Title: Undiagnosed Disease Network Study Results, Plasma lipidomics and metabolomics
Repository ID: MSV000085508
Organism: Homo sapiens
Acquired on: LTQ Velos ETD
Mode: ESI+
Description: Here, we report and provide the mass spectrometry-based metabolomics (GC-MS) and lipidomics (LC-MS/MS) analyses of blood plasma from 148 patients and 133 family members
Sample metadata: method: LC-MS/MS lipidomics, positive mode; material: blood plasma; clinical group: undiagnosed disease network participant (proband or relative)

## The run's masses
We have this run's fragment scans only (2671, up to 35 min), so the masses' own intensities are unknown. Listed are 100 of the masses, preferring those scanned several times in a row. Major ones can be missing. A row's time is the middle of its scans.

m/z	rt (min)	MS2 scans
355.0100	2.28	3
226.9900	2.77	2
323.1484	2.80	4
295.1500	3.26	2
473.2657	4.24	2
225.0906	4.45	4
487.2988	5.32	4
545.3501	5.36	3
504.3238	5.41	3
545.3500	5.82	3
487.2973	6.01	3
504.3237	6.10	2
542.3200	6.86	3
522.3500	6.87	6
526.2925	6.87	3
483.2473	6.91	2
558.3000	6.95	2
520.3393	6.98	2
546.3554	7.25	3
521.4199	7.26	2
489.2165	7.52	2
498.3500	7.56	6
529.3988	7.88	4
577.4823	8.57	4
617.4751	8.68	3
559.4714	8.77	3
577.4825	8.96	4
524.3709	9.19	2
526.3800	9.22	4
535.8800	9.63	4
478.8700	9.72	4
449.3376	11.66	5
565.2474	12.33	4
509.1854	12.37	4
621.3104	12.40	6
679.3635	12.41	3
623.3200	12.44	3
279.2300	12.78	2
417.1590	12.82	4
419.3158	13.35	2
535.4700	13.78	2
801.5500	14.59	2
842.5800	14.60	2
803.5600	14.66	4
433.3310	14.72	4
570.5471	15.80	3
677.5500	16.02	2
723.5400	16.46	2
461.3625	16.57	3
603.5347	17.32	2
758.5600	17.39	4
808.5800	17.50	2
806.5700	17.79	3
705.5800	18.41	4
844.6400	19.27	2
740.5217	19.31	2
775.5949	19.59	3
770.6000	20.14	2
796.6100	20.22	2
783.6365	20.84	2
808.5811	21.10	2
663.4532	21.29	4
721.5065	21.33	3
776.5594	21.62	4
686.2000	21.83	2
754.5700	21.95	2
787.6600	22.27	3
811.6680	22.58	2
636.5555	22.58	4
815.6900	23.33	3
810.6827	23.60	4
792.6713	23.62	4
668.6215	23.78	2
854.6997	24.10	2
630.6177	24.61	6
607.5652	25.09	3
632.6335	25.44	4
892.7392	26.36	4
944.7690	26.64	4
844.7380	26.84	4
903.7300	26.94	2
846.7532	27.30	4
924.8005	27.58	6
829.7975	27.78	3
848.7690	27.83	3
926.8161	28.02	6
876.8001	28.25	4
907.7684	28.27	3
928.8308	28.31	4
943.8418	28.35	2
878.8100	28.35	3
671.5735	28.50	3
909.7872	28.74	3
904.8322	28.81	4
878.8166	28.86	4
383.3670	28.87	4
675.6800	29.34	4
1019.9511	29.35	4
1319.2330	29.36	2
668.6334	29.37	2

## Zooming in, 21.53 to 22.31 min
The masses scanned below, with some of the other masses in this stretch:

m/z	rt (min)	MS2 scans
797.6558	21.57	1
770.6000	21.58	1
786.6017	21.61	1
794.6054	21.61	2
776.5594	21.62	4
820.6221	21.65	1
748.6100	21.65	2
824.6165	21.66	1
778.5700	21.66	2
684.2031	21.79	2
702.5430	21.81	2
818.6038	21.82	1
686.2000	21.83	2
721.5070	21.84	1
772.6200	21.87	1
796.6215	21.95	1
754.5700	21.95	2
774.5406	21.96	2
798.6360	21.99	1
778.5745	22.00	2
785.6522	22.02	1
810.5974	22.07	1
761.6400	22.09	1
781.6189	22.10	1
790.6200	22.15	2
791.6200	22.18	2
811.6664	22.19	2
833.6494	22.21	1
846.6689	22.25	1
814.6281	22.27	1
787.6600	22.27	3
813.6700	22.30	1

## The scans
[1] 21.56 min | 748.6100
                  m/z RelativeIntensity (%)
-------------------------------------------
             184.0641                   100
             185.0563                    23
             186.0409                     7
Ion formula probably C42H85NO7P+. What was isolated is the M+2 isotope of that ion. Confidence 0.50.

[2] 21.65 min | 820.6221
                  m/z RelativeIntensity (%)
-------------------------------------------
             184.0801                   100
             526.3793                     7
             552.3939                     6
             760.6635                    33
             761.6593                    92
Ion formula probably C48H87NO7P+. A better scan would help confirm this.

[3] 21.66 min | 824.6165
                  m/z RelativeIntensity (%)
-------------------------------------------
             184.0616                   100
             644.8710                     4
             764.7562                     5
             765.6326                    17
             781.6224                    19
Ion formula probably C47H87NO8P+.

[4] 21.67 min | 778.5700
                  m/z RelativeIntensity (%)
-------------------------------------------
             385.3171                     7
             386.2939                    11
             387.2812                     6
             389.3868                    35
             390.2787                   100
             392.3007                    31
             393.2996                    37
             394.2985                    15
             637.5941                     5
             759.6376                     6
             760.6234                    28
The ion is C45H81NO7P+. Confidence 0.91. Likely class: Glycerophospholipids. A better scan would help confirm this.
Peak formulas, by exact mass: 637.5941 = C44H77O2+; 393.2996 = C24H41O4+; 390.2787 = C27H36NO+

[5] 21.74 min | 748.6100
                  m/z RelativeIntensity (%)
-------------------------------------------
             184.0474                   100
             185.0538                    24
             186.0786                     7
Ion formula probably C42H85NO7P+. What was isolated is the M+2 isotope of that ion.

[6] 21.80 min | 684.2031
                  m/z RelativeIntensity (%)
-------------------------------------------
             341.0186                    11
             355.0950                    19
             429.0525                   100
Reads as siloxane background ion. A better scan would help confirm this. Confidence 0.93.

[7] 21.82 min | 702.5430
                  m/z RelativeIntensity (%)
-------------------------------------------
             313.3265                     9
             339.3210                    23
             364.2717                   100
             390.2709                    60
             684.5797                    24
The ion is C39H77NO7P+. A better scan would help confirm this.

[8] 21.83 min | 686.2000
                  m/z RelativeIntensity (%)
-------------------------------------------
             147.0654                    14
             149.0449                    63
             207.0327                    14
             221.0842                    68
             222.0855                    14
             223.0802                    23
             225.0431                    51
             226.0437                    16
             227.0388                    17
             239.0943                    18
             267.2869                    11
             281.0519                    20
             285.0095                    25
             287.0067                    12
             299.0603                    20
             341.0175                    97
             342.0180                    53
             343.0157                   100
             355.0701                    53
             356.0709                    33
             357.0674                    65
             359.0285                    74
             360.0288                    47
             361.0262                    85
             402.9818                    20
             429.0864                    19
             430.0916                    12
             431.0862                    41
Fragments with one fitting formula: 147.0654 C6H11O4+.

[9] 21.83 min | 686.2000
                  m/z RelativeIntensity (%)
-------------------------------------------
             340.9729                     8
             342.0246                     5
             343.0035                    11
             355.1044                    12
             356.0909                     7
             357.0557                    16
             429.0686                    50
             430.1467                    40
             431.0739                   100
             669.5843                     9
Reads as siloxane background ion. A better scan would help confirm this. Confidence 0.93.

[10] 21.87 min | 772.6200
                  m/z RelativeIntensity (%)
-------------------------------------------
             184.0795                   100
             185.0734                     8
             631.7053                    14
Ion formula probably C44H87NO7P+. A better scan would help confirm this. Some main peaks are unassigned, so the spectrum may be mixed.

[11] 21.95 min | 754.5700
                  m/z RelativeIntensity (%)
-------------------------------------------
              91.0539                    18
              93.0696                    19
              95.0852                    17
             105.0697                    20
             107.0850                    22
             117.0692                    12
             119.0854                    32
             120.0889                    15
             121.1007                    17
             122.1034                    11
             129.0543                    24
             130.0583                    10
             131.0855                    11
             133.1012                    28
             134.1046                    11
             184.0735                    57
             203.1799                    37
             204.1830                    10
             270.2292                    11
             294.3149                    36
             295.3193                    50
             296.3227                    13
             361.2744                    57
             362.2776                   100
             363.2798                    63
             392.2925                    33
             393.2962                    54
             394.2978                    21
Fragments with one fitting formula: 133.1012 C10H13+, 131.0855 C10H11+, 129.0543 C6H9O3+, 121.1007 C9H13+, 119.0854 C9H11+, 107.0850 C8H11+, 105.0697 C8H9+, 95.0852 C7H11+, 93.0696 C7H9+, 91.0539 C7H7+. Often a marker: 91.0539 (benzyl or tropylium); isomers are possible.

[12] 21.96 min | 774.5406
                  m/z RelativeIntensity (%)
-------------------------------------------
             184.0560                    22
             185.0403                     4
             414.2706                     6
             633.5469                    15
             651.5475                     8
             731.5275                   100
Ion formula probably C43H78NNaO7P+. A better scan would help confirm this.

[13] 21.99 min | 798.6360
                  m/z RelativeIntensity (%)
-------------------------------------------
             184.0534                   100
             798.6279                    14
Ion formula probably C46H89NO7P+. A better scan would help confirm this.

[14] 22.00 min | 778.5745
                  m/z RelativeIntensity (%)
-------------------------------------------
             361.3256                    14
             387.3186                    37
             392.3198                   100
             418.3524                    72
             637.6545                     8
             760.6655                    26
Ion formula probably C45H81NO7P+. A better scan would help confirm this. Confidence 0.78.

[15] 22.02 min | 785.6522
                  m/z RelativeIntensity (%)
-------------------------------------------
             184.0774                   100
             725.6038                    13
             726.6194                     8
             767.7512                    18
Ion formula probably C45H90N2O6P+. A better scan would help confirm this.

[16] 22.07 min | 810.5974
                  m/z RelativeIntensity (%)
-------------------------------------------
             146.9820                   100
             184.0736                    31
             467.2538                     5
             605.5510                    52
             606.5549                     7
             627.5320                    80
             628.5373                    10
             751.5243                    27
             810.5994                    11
The ion is C44H86NNaO8P+. A better scan would help confirm this. Confidence 0.92.
Peak formulas, by exact mass: 810.5994 = precursor; 751.5243 = C41H77NaO8P+ loss of C3H9N; 627.5320 = C39H72NaO4+; 605.5510 = C39H73O4+; 467.2538 = C23H41NaO6P+; 146.9820 = C2H5NaO4P+

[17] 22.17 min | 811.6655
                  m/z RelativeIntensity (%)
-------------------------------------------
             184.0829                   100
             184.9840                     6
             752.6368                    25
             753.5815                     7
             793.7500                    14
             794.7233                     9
Ion formula probably C47H92N2O6P+. A better scan would help confirm this.

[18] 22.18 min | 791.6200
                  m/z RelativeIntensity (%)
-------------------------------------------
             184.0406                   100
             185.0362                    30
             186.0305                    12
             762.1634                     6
Ion formula probably C47H84NO8+. What was isolated is the M+1 isotope of that ion.

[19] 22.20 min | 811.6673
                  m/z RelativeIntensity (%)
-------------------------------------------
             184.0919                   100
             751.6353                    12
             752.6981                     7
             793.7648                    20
The ion is C47H92N2O6P+. A better scan would help confirm this. Some main peaks are unassigned, so the spectrum may be mixed.

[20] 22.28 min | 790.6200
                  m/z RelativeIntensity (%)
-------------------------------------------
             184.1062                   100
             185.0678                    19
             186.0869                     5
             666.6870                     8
Ion formula probably C47H84NO8+. A better scan would help confirm this. Some main peaks are unassigned, so the spectrum may be mixed.

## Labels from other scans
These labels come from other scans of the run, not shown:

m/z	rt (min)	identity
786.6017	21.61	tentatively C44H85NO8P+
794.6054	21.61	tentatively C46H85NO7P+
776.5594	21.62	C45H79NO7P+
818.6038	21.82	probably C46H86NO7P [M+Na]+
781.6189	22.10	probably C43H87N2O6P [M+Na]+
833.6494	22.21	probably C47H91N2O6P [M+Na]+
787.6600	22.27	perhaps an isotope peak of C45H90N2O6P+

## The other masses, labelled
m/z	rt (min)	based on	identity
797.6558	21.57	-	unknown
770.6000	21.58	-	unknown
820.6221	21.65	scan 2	tentatively C48H87NO7P+
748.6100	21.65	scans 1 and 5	perhaps an isotope peak of C42H85NO7P+
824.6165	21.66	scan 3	tentatively C47H87NO8P+
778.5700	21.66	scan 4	probably C45H81NO7P+
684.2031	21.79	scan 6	probably a siloxane background ion
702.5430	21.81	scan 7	probably C39H77NO7P+
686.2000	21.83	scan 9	probably a siloxane background ion
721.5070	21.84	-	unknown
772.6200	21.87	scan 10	tentatively C44H87NO7P+ (the spectrum may be mixed)
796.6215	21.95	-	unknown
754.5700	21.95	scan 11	unknown
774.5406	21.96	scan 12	tentatively C43H78NNaO7P+
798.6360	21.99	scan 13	tentatively C46H89NO7P+
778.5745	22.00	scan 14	tentatively C45H81NO7P+
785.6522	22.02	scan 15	tentatively C45H90N2O6P+
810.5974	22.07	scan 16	probably C44H86NNaO8P+
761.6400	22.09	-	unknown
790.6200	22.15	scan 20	tentatively C47H84NO8+ (the spectrum may be mixed)
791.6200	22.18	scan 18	perhaps an isotope peak of C47H84NO8+
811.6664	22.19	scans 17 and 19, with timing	probably [M+H]+ of the molecule that gives 833.6494 (C47H91N2O6P)
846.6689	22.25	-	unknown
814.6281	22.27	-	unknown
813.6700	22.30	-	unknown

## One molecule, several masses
- At 22.21 min, 2 masses probably come from one molecule, C47H91N2O6P: 833.6494 [M+Na]+ and 811.6664 [M+H]+.